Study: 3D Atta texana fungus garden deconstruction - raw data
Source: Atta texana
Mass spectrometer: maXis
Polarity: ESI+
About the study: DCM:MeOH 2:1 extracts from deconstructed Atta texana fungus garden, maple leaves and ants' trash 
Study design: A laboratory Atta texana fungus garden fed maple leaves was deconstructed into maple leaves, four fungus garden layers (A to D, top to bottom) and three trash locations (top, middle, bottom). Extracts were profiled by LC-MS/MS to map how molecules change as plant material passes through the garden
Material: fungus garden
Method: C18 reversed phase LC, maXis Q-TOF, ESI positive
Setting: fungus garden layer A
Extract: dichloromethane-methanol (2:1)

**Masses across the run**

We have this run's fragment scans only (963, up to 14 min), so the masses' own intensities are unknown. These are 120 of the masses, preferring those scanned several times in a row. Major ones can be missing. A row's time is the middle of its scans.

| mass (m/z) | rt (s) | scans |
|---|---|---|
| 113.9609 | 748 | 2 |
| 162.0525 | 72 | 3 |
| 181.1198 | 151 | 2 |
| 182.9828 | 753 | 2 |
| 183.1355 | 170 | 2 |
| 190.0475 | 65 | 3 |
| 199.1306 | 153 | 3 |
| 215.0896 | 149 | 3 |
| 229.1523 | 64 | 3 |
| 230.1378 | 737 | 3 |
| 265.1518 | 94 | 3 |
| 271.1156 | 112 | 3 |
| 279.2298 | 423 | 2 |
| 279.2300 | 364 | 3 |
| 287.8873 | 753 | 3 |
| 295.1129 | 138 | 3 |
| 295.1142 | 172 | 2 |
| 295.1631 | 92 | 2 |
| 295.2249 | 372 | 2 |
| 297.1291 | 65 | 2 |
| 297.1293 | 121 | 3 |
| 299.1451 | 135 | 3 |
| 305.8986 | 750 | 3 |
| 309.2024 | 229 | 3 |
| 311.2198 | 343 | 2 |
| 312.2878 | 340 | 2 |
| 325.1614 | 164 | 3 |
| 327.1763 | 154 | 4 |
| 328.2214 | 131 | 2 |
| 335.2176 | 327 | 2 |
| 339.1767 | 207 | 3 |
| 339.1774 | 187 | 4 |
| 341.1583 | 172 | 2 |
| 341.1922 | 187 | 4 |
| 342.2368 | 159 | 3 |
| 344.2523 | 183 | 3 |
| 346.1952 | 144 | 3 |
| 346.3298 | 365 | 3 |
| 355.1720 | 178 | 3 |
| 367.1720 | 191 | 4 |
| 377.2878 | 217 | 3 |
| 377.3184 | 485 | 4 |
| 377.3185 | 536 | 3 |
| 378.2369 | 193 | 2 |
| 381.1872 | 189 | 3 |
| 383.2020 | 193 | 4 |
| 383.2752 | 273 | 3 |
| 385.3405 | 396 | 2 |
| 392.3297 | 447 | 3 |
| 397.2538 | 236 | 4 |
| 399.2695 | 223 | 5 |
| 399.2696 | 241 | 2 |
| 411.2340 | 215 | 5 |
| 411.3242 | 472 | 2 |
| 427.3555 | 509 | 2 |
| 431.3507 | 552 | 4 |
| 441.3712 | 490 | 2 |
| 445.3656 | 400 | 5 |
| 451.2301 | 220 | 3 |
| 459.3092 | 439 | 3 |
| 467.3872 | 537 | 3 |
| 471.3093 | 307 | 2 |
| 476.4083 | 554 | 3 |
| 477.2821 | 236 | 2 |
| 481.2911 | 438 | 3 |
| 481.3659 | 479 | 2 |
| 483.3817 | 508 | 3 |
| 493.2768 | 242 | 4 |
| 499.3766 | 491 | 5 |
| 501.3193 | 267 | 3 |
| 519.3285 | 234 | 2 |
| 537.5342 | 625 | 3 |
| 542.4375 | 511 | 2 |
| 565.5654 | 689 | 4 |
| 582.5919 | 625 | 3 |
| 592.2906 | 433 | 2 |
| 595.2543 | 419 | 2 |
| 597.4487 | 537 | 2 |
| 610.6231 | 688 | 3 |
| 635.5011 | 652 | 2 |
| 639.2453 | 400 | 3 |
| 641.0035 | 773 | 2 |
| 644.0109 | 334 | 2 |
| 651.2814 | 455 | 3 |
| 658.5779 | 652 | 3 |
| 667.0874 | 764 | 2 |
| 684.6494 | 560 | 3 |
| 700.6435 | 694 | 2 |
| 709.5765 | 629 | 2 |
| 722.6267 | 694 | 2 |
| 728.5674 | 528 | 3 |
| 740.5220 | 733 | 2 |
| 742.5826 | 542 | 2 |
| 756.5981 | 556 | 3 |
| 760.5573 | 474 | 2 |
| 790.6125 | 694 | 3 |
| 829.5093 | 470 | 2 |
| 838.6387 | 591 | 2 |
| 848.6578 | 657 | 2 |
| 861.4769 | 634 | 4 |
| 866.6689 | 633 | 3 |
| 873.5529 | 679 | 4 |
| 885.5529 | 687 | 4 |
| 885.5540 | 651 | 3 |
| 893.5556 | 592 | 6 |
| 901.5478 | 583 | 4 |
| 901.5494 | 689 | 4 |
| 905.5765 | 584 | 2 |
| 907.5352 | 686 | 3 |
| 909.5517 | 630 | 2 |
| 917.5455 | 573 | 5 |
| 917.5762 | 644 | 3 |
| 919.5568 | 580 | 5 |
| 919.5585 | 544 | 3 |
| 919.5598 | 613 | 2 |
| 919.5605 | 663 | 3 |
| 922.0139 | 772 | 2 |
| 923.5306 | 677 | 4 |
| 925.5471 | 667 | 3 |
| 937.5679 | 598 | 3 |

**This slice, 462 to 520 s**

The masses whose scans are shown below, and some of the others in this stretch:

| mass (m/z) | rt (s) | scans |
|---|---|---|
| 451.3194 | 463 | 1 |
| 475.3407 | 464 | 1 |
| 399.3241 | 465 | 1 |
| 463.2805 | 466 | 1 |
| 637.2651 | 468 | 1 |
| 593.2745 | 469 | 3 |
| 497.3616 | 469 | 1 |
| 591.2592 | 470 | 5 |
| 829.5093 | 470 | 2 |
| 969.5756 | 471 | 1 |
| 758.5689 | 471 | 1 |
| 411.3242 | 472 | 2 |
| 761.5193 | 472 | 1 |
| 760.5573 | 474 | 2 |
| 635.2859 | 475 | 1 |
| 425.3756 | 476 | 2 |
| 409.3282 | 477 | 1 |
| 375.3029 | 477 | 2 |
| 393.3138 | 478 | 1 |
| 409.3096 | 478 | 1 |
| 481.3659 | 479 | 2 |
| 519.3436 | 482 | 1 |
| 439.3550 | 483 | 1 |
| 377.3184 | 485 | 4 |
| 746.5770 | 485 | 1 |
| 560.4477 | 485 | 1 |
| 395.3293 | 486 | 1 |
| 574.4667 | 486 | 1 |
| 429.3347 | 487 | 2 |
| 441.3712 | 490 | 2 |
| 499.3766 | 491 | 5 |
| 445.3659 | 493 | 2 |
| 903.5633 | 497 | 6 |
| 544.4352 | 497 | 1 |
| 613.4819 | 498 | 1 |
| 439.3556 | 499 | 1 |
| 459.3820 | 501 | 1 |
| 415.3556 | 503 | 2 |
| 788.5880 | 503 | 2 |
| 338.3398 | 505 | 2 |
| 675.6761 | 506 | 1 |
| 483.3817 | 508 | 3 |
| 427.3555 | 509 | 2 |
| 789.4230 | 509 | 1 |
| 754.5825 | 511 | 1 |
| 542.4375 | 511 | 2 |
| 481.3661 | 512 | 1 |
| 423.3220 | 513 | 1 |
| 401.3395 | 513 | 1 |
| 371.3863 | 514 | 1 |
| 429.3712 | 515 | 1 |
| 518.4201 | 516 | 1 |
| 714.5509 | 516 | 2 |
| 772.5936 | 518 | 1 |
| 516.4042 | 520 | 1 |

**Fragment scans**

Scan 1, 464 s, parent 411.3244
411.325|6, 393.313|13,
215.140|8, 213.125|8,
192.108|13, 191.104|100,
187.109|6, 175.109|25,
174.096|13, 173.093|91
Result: The ion is C28H43O2+. This scan alone may not settle the call. Much of the strong signal is not assigned to this ion.

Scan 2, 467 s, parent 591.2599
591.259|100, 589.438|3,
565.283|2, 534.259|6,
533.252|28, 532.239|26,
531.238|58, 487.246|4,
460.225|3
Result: Tentative composition C35H35N4O5+. This scan alone may not settle the call. Confidence 0.71.
Fragment ions:
591.259 = C35H35N4O5+ (precursor)
533.252 = C33H33N4O3+ (loss of C2H2O2)
531.238 = C33H31N4O3+ (loss of C2H4O2)

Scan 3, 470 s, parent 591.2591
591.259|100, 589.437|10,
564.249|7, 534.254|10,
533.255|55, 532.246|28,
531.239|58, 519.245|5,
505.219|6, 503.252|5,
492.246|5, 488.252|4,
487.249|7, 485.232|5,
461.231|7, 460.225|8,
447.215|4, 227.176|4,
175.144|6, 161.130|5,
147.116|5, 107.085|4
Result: Tentative composition C35H35N4O5+. This scan alone may not settle the call. Confidence 0.75.
Fragment ions:
591.259 = C35H35N4O5+ (precursor)
564.249 = C34H34N3O5+ (loss of HCN)
534.254 = C34H34N2O4+•
533.255 = C33H33N4O3+ (loss of C2H2O2)
531.239 = C33H31N4O3+ (loss of C2H4O2)
227.176 = C12H23N2O2+
175.144 = C8H19N2O2+
147.116 = C11H15+
107.085 = C8H11+

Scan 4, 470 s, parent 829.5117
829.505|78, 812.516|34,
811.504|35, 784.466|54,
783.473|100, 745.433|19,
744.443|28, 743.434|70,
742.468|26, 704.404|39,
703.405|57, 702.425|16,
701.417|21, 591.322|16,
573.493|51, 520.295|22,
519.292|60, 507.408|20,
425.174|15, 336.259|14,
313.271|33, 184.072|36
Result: Losses from the precursor: H2O to 811.504, C2H6O to 783.473.

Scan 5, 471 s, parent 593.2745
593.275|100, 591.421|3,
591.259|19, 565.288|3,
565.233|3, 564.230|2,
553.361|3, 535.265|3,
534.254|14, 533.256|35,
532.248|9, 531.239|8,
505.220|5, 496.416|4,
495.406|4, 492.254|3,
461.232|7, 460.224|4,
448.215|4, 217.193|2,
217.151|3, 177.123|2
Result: Tentative composition C35H37N4O5+. Confidence 0.61.
Fragment ions:
593.275 = C35H37N4O5+ (precursor)
533.256 = C33H33N4O3+ (loss of C2H4O2)
531.239 = C33H31N4O3+ (loss of C2H6O2)
505.220 = C31H29N4O3+ (loss of C4H8O2)
492.254 = C33H34NO3+
448.215 = C30H28N2O2+•
177.123 = C7H17N2O3+

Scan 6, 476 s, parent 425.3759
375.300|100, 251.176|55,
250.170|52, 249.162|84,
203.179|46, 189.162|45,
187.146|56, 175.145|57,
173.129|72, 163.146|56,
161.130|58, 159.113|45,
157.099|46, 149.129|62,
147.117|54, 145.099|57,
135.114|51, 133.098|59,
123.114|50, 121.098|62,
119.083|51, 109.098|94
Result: Tentative composition C30H49O+. Much of the strong signal is not assigned to this ion.

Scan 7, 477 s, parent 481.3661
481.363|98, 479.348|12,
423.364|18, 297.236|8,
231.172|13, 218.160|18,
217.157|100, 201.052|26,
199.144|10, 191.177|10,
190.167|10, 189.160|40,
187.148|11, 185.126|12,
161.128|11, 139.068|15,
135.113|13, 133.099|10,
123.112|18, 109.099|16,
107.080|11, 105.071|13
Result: Low-mass fragments fit 135.113 C5H15N2O2+.

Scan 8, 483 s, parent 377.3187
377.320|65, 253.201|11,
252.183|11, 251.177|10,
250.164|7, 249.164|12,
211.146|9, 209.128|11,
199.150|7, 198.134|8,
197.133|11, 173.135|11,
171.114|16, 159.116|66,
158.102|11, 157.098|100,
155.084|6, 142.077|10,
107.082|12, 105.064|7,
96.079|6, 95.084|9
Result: Tentative composition C28H41+. This scan alone may not settle the call. Much of the strong signal is not assigned to this ion.

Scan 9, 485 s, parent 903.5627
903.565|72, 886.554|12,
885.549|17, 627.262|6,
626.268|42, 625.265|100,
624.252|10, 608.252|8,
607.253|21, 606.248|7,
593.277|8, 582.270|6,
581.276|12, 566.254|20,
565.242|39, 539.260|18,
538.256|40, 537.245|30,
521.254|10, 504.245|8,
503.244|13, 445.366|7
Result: Likely formula C55H74N4O7 ([M+H]+, ion C55H75N4O7+). This scan alone may not settle the call. Confidence 0.73.
Fragment ions:
903.565 = C55H75N4O7+ (precursor)
885.549 = C55H73N4O6+ (loss of H2O)
625.265 = C35H37N4O7+
607.253 = C35H35N4O6+
606.248 = C37H36NO7+
593.277 = C35H37N4O5+
581.276 = C34H37N4O5+
566.254 = C35H36NO6+
565.242 = C33H33N4O5+
537.245 = C29H35N3O7+•
445.366 = C29H49O3+

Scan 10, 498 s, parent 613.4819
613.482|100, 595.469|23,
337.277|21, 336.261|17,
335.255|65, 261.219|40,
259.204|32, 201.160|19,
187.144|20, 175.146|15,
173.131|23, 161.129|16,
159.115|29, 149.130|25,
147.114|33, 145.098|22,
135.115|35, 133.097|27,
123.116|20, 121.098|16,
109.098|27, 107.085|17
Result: The ion is C39H65O5+. This scan alone may not settle the call. Much of the strong signal is not assigned to this ion.

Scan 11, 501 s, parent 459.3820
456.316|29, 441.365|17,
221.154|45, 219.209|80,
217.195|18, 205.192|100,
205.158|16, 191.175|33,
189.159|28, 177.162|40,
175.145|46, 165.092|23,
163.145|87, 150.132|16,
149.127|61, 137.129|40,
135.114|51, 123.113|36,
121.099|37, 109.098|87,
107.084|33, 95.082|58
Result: Low-mass fragments fit 165.092 C10H13O2+.

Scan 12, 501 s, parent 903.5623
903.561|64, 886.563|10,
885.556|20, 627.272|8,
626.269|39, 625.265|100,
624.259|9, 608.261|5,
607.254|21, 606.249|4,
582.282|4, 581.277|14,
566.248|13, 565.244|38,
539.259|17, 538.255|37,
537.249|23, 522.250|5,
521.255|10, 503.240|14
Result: Likely formula C55H74N4O7 ([M+H]+, ion C55H75N4O7+). This scan alone may not settle the call. Confidence 0.71.
Fragment ions:
903.561 = C55H75N4O7+ (precursor)
885.556 = C55H73N4O6+ (loss of H2O)
625.265 = C35H37N4O7+
608.261 = C37H38NO7+
607.254 = C35H35N4O6+
606.249 = C37H36NO7+
581.277 = C34H37N4O5+
565.244 = C33H33N4O5+
537.249 = C32H33N4O4+
522.250 = C30H36NO7+

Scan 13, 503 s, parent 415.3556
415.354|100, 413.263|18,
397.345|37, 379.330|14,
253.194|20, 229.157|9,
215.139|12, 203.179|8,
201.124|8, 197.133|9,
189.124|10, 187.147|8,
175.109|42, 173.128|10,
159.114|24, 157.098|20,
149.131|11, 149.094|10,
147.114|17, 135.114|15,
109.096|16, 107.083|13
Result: Losses from the precursor: H2O to 397.345.

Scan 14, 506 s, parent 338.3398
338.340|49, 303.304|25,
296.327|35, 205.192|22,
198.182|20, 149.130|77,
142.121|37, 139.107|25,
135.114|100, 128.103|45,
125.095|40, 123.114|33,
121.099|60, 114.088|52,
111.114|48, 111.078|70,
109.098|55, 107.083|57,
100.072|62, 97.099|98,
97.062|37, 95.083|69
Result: The ion is C22H44NO+. This scan alone may not settle the call. Much of the strong signal is not assigned to this ion.

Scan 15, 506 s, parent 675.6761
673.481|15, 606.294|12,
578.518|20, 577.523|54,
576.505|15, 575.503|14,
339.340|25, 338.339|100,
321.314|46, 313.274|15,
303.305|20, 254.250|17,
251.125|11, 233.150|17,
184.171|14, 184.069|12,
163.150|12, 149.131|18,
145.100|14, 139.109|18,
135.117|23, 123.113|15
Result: Tentative composition C44H87N2O2+. This scan alone may not settle the call.

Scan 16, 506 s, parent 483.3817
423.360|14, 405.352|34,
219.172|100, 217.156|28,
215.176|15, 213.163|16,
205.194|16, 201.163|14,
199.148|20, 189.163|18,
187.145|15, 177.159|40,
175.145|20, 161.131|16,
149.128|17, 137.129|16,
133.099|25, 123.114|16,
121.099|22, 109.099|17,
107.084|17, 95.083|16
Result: The ion is C32H51O3+. This scan alone may not settle the call. Much of the strong signal is not assigned to this ion.

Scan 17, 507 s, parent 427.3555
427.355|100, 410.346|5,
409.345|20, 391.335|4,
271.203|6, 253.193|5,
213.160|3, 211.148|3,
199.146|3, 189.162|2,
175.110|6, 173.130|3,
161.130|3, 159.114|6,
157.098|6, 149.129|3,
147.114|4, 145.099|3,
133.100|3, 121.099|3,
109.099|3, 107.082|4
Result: The ion is C29H47O2+. This scan alone may not settle the call.

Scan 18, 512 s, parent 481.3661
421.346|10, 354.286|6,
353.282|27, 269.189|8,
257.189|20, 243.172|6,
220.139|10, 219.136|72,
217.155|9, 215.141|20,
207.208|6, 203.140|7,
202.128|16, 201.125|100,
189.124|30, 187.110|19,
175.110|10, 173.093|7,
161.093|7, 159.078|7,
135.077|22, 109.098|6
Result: Tentative composition C32H49O3+. This scan alone may not settle the call. Much of the strong signal is not assigned to this ion.

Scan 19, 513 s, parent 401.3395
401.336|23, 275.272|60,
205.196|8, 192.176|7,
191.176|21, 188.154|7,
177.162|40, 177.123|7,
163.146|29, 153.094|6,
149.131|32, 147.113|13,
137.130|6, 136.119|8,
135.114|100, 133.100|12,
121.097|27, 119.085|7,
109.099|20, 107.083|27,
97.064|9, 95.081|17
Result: Low-mass fragments fit 121.097 C4H13N2O2+, 119.085 C9H11+.

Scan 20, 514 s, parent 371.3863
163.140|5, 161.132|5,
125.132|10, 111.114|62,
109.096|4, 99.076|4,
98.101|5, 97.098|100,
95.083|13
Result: Tentative composition C24H51O2+. This scan alone may not settle the call. Much of the strong signal is not assigned to this ion.

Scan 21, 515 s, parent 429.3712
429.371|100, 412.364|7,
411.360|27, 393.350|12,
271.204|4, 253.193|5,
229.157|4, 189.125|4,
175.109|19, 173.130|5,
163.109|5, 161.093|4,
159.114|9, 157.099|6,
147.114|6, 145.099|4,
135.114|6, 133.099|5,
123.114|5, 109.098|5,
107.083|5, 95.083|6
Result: The ion is C29H49O2+. This scan alone may not settle the call.

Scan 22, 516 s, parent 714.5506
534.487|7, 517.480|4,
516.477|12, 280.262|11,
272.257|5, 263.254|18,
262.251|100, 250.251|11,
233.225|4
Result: The ion is C40H76NO9+. Another ion of the same compound would help confirm this.

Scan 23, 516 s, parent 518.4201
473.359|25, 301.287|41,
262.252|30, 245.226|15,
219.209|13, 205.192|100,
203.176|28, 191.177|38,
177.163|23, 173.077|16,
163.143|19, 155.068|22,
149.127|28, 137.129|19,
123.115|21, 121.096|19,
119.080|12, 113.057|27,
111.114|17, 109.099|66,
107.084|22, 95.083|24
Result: Tentative composition C32H56NO4+. Much of the strong signal is not assigned to this ion.

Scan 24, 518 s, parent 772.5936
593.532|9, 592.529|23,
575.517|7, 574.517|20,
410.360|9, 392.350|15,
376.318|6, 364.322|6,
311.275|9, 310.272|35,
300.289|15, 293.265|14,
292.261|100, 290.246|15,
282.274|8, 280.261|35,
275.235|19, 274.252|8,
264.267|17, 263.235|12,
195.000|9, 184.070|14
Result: Tentative composition C43H82NO10+. This scan alone may not settle the call.

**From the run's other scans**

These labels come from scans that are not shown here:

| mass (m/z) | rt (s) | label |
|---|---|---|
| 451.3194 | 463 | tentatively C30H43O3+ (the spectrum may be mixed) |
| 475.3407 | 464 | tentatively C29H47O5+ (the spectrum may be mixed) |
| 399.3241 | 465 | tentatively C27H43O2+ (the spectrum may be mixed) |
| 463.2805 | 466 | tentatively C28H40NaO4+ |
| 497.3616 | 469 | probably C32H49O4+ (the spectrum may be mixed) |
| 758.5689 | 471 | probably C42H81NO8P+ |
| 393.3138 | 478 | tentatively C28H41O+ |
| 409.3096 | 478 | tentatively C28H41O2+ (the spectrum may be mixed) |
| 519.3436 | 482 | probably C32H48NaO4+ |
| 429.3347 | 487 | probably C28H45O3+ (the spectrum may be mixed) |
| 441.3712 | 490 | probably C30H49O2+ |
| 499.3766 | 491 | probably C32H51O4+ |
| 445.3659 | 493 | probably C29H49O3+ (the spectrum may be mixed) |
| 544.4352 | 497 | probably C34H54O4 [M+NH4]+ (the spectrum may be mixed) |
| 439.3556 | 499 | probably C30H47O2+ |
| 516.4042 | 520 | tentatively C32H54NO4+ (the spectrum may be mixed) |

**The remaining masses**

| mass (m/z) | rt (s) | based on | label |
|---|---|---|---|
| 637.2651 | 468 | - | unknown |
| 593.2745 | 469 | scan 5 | tentatively C35H37N4O5+ |
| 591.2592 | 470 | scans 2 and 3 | tentatively C35H35N4O5+ |
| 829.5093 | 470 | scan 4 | unknown |
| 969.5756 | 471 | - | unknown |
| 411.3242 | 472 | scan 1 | probably C28H43O2+ (the spectrum may be mixed) |
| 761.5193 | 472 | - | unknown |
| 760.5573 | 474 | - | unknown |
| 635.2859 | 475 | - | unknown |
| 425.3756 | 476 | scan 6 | tentatively C30H49O+ (the spectrum may be mixed) |
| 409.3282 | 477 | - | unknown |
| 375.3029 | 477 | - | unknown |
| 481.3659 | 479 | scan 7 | unknown |
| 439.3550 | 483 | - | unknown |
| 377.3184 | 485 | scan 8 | tentatively C28H41+ (the spectrum may be mixed) |
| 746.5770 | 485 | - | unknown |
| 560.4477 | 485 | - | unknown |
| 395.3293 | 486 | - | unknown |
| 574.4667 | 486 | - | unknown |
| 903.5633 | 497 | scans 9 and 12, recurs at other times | probably C55H74N4O7 [M+H]+ (perhaps background, or a peak's tail) |
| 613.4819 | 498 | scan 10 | probably C39H65O5+ (the spectrum may be mixed) |
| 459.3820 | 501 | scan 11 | unknown |
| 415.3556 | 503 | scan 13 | unknown |
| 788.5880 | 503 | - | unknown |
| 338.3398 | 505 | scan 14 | probably C22H44NO+ (the spectrum may be mixed) |
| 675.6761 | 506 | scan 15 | tentatively C44H87N2O2+ |
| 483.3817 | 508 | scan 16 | probably C32H51O3+ (the spectrum may be mixed) |
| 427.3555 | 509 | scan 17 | probably C29H47O2+ |
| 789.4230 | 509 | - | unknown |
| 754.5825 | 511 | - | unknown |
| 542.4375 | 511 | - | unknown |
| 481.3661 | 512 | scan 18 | tentatively C32H49O3+ (the spectrum may be mixed) |
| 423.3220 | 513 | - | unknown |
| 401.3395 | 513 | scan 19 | unknown |
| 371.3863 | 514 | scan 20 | tentatively C24H51O2+ (the spectrum may be mixed) |
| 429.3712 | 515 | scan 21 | probably C29H49O2+ |
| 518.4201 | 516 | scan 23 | tentatively C32H56NO4+ (the spectrum may be mixed) |
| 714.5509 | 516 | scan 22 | probably C40H76NO9+ |
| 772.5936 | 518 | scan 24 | tentatively C43H82NO10+ |